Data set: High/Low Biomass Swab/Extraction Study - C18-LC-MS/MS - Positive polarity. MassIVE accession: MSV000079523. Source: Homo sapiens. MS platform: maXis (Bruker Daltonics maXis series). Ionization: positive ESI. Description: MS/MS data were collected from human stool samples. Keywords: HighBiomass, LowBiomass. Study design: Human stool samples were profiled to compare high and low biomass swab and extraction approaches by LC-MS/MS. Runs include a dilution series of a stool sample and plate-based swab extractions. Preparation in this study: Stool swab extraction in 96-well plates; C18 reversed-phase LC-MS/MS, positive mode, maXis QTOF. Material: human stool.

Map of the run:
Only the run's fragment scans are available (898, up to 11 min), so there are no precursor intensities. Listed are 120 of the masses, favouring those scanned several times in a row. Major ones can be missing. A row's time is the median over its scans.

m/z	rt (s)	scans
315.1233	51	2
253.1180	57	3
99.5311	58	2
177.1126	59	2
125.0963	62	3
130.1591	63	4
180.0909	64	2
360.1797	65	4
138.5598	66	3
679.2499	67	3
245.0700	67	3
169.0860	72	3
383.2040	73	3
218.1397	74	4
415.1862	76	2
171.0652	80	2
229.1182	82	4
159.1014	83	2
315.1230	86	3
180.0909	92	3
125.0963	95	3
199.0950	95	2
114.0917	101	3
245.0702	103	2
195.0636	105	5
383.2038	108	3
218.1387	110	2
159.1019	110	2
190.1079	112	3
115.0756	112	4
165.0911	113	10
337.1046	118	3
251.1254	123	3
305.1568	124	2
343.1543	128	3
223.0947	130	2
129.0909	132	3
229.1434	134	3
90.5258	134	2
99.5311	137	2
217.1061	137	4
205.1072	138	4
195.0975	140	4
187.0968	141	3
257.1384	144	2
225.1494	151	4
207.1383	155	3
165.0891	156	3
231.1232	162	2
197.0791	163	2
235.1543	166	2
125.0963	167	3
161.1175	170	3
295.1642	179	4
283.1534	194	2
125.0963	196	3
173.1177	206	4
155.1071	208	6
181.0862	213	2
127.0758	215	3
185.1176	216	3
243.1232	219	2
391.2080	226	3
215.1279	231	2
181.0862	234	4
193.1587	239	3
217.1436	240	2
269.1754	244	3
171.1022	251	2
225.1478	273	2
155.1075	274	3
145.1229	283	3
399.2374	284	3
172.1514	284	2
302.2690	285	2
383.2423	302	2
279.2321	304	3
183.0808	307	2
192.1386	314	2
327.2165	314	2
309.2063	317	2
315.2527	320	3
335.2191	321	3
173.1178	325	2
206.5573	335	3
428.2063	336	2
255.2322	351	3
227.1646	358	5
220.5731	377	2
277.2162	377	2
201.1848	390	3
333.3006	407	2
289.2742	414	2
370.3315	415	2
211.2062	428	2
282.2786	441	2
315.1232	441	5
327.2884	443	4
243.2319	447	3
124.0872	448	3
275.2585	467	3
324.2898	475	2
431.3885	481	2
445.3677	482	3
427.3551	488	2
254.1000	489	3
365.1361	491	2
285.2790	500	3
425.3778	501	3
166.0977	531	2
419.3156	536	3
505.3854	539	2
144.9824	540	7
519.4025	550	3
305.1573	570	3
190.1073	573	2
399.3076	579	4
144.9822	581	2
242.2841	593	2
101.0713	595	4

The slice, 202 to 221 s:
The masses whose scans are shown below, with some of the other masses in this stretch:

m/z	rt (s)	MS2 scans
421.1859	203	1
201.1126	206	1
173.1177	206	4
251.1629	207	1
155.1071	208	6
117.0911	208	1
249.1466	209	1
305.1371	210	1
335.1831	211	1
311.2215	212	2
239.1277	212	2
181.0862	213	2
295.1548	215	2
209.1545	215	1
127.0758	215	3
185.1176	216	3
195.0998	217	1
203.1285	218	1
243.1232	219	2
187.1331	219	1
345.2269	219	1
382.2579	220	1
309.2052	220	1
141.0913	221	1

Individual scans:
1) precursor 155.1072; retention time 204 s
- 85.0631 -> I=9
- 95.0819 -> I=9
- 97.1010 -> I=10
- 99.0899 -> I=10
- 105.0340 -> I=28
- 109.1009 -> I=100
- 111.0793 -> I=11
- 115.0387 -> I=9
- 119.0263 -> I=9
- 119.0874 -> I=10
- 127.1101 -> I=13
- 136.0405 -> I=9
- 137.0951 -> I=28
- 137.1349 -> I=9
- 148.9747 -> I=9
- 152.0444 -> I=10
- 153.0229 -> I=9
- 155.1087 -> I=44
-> Ion formula C9H15O2+; adduct and structure open.
Peaks: m/z 97.1010 C7H13+ | m/z 109.1009 C8H13+ | m/z 111.0793 C7H11O+ | m/z 137.0951 C9H13O+

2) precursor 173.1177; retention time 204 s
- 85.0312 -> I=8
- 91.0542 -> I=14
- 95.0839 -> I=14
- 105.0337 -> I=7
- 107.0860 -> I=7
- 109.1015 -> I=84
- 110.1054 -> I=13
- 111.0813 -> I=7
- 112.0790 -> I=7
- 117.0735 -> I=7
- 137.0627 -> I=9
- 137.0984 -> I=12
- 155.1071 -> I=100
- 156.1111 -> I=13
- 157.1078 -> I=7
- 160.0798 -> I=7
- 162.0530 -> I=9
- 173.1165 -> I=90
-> Ion C9H17O3+, likely [M+H]+ of C9H16O3; structure open.
Peaks: m/z 91.0542 C7H7+ | m/z 107.0860 C8H11+ | m/z 109.1015 C8H13+ | m/z 111.0813 C7H11O+ | m/z 155.1071 C9H15O2+ | m/z 173.1165 C9H17O3+ (precursor)

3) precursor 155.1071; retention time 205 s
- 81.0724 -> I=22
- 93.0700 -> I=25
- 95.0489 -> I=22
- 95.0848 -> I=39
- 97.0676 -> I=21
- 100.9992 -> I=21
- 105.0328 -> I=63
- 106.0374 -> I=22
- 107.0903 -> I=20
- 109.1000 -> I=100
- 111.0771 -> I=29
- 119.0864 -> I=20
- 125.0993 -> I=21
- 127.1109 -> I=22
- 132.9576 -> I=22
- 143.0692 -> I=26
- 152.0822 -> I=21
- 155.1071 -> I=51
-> Appears at about the same time as scan 2, and the two masses fit one molecule, C9H16O3, as [M+H]+ there and [M+H-H2O]+ here. So this ion is probably C9H15O2+.

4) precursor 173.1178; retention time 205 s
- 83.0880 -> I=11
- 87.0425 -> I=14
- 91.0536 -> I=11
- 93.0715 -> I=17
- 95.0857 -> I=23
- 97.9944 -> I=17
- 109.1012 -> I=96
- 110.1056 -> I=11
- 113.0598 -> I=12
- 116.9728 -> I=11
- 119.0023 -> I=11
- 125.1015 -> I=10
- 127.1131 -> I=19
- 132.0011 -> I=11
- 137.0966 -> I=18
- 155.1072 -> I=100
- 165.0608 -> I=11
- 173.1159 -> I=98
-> Ion C9H17O3+, likely [M+H]+ of C9H16O3; structure open.
Peaks: m/z 91.0536 C7H7+ | m/z 95.0857 C7H11+ | m/z 109.1012 C8H13+ | m/z 113.0598 C6H9O2+ | m/z 127.1131 C8H15O+ | m/z 137.0966 C9H13O+ | m/z 155.1072 C9H15O2+ | m/z 173.1159 C9H17O3+ (precursor)

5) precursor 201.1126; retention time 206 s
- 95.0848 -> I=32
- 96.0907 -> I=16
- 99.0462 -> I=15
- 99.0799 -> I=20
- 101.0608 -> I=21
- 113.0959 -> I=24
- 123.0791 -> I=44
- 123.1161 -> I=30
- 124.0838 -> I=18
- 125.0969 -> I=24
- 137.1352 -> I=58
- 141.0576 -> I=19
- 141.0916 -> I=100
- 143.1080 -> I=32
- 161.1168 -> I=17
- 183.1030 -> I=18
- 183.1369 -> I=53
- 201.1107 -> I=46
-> Ion formula C10H17O4+; adduct and structure open.

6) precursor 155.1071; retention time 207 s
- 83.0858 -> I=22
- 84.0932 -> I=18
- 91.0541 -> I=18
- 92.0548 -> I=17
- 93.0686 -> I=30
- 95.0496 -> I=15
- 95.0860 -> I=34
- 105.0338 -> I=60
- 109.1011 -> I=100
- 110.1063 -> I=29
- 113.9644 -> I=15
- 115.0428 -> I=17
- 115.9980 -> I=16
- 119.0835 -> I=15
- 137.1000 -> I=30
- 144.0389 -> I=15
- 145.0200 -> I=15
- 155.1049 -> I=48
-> Elutes with scan 2, and together they fit one molecule, C9H16O3, as [M+H]+ there and [M+H-H2O]+ here. That would make the ion C9H15O2+.

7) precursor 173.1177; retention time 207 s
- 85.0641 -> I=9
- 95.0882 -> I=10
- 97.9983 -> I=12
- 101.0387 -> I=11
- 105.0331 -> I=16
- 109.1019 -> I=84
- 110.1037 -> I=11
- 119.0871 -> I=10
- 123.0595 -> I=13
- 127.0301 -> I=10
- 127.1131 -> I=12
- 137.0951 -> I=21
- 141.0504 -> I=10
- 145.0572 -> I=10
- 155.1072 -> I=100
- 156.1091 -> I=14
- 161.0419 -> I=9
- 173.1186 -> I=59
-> Ion C9H17O3+, likely [M+H]+ of C9H16O3; structure open.
Chance of each structure for C9H16O3 [M+H]+: Hexacyclonate, O=C(O)CC1(CO)CCCCC1: 6% | 5-(1-hydroxy-2-methylpropyl)-4-methyloxolan-2-one, CC(C)C(O)C1OC(=O)CC1C: 4% | 4-hydroxy-5-methyl-3-propyloxan-2-one, CCCC1C(=O)OCC(C)C1O: 3% | not listed: 87%
Peaks: m/z 85.0641 C5H9O+ | m/z 109.1019 C8H13+ | m/z 119.0871 C9H11+ | m/z 127.1131 C8H15O+ | m/z 137.0951 C9H13O+ | m/z 155.1072 C9H15O2+ | m/z 173.1186 C9H17O3+ (precursor)

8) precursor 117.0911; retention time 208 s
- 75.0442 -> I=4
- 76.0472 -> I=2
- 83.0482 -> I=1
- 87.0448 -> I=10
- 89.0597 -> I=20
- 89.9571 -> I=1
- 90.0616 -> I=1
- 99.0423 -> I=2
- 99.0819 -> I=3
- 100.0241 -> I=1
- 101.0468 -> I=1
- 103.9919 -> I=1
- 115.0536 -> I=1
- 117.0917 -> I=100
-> Ion C6H13O2+, likely [M+H]+ of C6H12O2; structure open.
Chance of each structure for C6H12O2 [M+H]+: hexanoate, CCCCCC(=O)O: 37% | 4-Methylvaleric acid, CC(C)CCC(=O)O: 7% | 2-Methylvaleric Acid, CCCC(C)C(=O)O: 4% | 2,2-dimethylbutyric acid, CCC(C)(C)C(=O)O: 3% | 2-ethylbutyric acid, CCC(CC)C(=O)O: 3% | not listed: 46%
Peaks: m/z 75.0442 C3H7O2+ | m/z 83.0482 C5H7O+ | m/z 87.0448 C4H7O2+ | m/z 89.0597 C4H9O2+ | m/z 99.0819 C6H11O+ | m/z 117.0917 C6H13O2+ (precursor)

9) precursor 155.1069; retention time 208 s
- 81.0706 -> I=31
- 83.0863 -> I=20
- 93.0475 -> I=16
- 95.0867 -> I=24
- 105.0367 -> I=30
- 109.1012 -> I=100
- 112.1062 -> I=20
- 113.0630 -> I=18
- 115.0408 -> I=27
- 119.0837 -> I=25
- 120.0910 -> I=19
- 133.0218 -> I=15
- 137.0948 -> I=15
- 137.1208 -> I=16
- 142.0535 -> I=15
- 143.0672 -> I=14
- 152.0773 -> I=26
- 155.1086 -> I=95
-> Elutes with scan 2, and the two masses fit one molecule, C9H16O3, as [M+H]+ there and [M+H-H2O]+ here. Going by this scan only: Formula candidates: C9H15O2+, score 0.79. Top candidate: [M+H]+ of C9H14O2. Assuming C9H15O2+: peaks explained: 137.0948 C9H13O+, 109.1012 C8H13+, 95.0867 C7H11+, 83.0863 C6H11+, 81.0706 C6H9+. Losses from the precursor: CH2O2 to 109.1012, C2H4O2 to 95.0867.

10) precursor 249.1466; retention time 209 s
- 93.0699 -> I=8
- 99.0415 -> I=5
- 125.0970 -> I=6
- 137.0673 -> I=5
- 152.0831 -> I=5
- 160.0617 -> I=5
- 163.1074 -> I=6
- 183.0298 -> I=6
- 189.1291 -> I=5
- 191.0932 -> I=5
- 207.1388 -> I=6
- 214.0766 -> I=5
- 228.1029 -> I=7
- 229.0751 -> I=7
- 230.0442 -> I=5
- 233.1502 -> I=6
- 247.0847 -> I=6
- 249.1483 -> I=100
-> Tentative composition C13H22NaO3+. This ion alone may not settle the call.

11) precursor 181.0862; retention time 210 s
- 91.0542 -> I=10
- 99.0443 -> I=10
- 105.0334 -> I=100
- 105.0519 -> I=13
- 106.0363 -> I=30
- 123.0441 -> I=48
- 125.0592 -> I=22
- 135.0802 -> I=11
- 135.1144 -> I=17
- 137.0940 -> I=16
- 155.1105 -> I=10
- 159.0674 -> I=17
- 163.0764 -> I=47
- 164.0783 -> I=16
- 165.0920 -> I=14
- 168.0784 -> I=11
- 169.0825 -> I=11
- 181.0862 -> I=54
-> Ion C10H13O3+, likely [M+H]+ of C10H12O3; structure open.
Chance of each structure for C10H12O3 [M+H]+: 2-hydroxypropyl benzoate, CC(O)COC(=O)c1ccccc1: 13% | not listed: 87%
Peaks: m/z 91.0542 C7H7+ | m/z 99.0443 C5H7O2+ | m/z 105.0334 C7H5O+ | m/z 123.0441 C7H7O2+ | m/z 125.0592 C7H9O2+ | m/z 135.0802 C9H11O+ | m/z 163.0764 C10H11O2+ | m/z 181.0862 C10H13O3+ (precursor)

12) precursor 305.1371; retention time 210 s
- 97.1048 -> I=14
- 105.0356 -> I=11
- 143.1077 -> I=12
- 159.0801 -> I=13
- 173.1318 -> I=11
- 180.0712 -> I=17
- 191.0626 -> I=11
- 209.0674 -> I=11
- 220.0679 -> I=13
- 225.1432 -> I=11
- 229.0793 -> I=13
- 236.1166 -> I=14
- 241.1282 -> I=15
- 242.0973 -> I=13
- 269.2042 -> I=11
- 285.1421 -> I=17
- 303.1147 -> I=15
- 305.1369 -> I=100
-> Tentative composition C15H22NaO5+. This scan alone may not settle the call. Some main peaks are unassigned, so the spectrum may be mixed.

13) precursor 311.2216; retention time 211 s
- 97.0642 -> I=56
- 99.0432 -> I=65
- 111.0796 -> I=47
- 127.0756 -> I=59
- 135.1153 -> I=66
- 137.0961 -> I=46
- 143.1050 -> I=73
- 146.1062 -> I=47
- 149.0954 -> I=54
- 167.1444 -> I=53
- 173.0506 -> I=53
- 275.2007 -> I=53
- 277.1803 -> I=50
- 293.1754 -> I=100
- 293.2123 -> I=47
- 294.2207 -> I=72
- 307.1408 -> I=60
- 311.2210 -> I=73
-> Tentative composition C18H31O4+.

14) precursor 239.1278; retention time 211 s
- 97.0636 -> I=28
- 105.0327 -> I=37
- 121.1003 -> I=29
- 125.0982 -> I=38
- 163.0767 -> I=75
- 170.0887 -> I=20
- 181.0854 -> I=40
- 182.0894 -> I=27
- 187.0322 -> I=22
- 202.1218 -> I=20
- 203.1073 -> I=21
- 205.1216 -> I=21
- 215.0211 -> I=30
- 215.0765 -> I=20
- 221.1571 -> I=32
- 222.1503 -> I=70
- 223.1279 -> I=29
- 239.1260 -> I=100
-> Tentative composition C13H19O4+. Some main peaks are unassigned, so the spectrum may be mixed.

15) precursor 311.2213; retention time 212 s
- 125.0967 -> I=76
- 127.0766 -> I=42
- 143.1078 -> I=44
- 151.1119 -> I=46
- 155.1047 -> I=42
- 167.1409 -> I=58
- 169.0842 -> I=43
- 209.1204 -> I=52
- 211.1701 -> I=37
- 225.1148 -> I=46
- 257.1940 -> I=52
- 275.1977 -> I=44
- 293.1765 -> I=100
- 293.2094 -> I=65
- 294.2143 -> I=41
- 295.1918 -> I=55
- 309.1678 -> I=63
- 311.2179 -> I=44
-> Tentative composition C18H31O4+.

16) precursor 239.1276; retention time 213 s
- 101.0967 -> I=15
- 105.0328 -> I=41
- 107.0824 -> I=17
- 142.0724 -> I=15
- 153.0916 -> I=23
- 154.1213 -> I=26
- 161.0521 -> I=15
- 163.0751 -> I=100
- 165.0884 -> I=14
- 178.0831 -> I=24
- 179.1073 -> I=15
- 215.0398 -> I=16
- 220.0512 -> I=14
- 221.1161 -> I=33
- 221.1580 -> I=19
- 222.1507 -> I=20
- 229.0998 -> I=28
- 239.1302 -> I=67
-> Tentative composition C13H19O4+. Some main peaks are unassigned, so the spectrum may be mixed.

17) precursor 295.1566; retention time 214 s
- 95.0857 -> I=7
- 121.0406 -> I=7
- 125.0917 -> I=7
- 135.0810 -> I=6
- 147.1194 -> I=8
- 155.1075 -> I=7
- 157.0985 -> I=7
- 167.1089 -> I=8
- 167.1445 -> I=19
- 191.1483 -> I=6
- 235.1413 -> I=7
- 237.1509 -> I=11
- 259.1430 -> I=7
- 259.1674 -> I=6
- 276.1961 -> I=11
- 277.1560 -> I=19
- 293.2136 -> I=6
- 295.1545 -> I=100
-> Fragments with one fitting formula: 167.1445 C11H19O+, 95.0857 C7H11+.

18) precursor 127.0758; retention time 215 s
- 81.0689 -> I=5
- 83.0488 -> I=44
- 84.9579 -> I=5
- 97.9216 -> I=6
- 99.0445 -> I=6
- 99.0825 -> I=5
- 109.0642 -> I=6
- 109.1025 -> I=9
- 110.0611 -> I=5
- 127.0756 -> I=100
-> Ion formula C7H11O2+; adduct and structure open.
Chance of each structure for C7H10O2 [M+H]+: 5-methyl-3-oxohex-4-enal, CC(C)=CC(=O)CC=O: 8% | ethenyl 3-methylbut-2-enoate, C=COC(=O)C=C(C)C: 8% | not listed: 84%
Peaks: m/z 81.0689 C6H9+ | m/z 83.0488 C5H7O+ | m/z 99.0445 C5H7O2+ | m/z 109.0642 C7H9O+ | m/z 127.0756 C7H11O2+ (precursor)

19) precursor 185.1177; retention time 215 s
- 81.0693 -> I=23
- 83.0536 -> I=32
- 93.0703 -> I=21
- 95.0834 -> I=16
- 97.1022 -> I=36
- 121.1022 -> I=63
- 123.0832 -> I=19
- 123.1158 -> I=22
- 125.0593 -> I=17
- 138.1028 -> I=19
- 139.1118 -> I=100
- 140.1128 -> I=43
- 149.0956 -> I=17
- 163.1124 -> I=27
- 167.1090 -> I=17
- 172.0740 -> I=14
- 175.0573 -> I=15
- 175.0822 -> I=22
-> Ion formula C10H17O3+; adduct and structure open.

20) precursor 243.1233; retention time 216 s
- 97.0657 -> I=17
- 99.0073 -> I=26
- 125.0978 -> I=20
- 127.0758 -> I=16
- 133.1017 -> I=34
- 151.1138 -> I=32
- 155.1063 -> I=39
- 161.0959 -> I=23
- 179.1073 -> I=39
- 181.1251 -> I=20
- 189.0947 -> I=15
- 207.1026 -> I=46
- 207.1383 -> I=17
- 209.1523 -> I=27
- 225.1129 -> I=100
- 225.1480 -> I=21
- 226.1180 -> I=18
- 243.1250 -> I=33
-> Ion formula C12H19O5+; adduct and structure open.
Peaks: m/z 97.0657 C6H9O+ | m/z 99.0073 C4H3O3+ | m/z 127.0758 C7H11O2+ | m/z 133.1017 C10H13+ | m/z 155.1063 C9H15O2+ | m/z 161.0959 C11H13O+ | m/z 179.1073 C11H15O2+ | m/z 207.1026 C12H15O3+ | m/z 225.1129 C12H17O4+ | m/z 243.1250 C12H19O5+ (precursor)

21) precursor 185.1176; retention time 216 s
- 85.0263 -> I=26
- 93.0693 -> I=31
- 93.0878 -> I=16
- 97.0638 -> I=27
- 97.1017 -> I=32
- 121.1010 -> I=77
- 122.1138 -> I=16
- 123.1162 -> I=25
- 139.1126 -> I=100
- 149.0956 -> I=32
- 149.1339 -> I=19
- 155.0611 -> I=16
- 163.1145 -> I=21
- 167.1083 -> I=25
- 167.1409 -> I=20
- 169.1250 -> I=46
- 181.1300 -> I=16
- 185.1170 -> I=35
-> Ion formula C10H17O3+; adduct and structure open.

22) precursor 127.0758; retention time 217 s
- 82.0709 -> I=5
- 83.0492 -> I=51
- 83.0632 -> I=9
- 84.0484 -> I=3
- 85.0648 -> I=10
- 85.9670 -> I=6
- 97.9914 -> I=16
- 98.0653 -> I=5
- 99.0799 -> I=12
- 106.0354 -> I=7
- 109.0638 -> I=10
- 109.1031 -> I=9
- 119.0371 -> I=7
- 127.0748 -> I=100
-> Ion C7H11O2+, likely [M+H]+ of C7H10O2; structure open.
Peaks: m/z 83.0492 C5H7O+ | m/z 85.0648 C5H9O+ | m/z 99.0799 C6H11O+ | m/z 109.0638 C7H9O+ | m/z 127.0748 C7H11O2+ (precursor)

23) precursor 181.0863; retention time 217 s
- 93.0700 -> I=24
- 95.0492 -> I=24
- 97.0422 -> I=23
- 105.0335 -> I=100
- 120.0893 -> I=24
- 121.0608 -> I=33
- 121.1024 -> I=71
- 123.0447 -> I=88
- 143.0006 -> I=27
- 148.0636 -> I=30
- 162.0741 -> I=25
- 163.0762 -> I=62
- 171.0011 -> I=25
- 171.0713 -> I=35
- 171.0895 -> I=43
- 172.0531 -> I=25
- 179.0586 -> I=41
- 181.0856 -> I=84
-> Ion C10H13O3+, likely [M+H]+ of C10H12O3; structure open. Some main peaks are unassigned, so the spectrum may be mixed.

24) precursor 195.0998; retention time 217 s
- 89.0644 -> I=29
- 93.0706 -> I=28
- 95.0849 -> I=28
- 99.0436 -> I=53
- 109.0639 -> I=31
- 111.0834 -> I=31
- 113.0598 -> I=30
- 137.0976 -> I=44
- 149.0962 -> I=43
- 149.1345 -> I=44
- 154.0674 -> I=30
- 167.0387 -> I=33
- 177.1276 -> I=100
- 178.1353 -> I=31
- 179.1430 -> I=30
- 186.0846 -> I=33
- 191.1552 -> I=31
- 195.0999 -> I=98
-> Ion formula C9H16NaO3+; adduct and structure open. This ion alone may not settle the call. Some main peaks are unassigned, so the spectrum may be mixed.

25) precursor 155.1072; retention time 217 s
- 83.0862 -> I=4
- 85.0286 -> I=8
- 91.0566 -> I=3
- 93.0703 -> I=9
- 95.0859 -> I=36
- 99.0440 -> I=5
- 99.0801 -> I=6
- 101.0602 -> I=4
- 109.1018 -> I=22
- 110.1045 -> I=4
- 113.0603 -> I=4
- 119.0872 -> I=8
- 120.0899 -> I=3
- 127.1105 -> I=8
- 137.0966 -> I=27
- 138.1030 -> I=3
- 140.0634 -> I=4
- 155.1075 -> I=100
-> This mass peaks at the same time as that of scan 2, and together they fit one molecule, C9H16O3, as [M+H]+ there and [M+H-H2O]+ here. So this ion is probably C9H15O2+.
Peaks: m/z 83.0862 C6H11+ | m/z 85.0286 C4H5O2+ | m/z 93.0703 C7H9+ | m/z 95.0859 C7H11+ | m/z 99.0440 C5H7O2+ | m/z 99.0801 C6H11O+ | m/z 101.0602 C5H9O2+ | m/z 109.1018 C8H13+ | m/z 113.0603 C6H9O2+ | m/z 119.0872 C9H11+ | m/z 127.1105 C8H15O+ | m/z 137.0966 C9H13O+ | m/z 155.1075 C9H15O2+ (precursor)

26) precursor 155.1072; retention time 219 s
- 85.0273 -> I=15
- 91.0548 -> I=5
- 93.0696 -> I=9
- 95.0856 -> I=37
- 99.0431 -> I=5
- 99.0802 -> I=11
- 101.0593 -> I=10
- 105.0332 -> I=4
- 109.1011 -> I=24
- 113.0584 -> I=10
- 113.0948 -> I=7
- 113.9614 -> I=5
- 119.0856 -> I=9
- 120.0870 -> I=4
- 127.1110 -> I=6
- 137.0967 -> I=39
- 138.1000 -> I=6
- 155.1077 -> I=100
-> This mass peaks at the same time as that of scan 2, and together they fit one molecule, C9H16O3, as [M+H]+ there and [M+H-H2O]+ here. That would make the ion C9H15O2+.
Peaks: m/z 85.0273 C4H5O2+ | m/z 91.0548 C7H7+ | m/z 93.0696 C7H9+ | m/z 95.0856 C7H11+ | m/z 99.0431 C5H7O2+ | m/z 99.0802 C6H11O+ | m/z 101.0593 C5H9O2+ | m/z 109.1011 C8H13+ | m/z 113.0584 C6H9O2+ | m/z 113.0948 C7H13O+ | m/z 119.0856 C9H11+ | m/z 127.1110 C8H15O+ | m/z 137.0967 C9H13O+ | m/z 155.1077 C9H15O2+ (precursor)

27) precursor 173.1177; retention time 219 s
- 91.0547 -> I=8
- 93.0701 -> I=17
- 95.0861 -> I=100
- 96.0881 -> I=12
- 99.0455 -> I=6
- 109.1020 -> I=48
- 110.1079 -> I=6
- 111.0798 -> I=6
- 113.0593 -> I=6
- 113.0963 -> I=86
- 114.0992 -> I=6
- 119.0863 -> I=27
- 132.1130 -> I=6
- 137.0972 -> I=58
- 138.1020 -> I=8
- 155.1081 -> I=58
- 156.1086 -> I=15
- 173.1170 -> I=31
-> Ion formula C9H17O3+; adduct and structure open.
Peaks: m/z 91.0547 C7H7+ | m/z 93.0701 C7H9+ | m/z 95.0861 C7H11+ | m/z 99.0455 C5H7O2+ | m/z 109.1020 C8H13+ | m/z 111.0798 C7H11O+ | m/z 113.0593 C6H9O2+ | m/z 113.0963 C7H13O+ | m/z 119.0863 C9H11+ | m/z 137.0972 C9H13O+ | m/z 155.1081 C9H15O2+ | m/z 173.1170 C9H17O3+ (precursor)

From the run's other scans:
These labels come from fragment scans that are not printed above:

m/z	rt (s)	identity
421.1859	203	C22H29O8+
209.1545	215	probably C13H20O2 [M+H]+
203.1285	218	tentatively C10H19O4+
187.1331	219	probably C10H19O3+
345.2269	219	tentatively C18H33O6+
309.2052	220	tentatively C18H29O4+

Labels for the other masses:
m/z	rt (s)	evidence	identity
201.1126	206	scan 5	probably C10H17O4+
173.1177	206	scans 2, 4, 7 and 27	probably C9H16O3 [M+H]+
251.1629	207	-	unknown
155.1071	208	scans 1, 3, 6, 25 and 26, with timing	probably [M+H-H2O]+ of the molecule that gives 173.1177 (C9H16O3)
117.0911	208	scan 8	probably C6H12O2 [M+H]+
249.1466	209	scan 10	tentatively C13H22NaO3+
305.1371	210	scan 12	tentatively C15H22NaO5+ (the spectrum may be mixed)
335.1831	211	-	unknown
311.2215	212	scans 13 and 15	tentatively C18H31O4+
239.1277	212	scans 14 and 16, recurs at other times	tentatively C13H19O4+ (the spectrum may be mixed) (perhaps background, or a peak's tail)
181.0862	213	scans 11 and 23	probably C10H12O3 [M+H]+
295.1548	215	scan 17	unknown
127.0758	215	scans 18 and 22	probably C7H10O2 [M+H]+
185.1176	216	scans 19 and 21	probably C10H17O3+
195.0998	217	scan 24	probably C9H16NaO3+ (the spectrum may be mixed)
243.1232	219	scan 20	C12H19O5+
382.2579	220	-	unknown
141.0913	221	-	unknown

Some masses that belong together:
- At 206 s, 2 masses probably come from one molecule, C9H16O3: 173.1177 [M+H]+ and 155.1071 [M+H-H2O]+.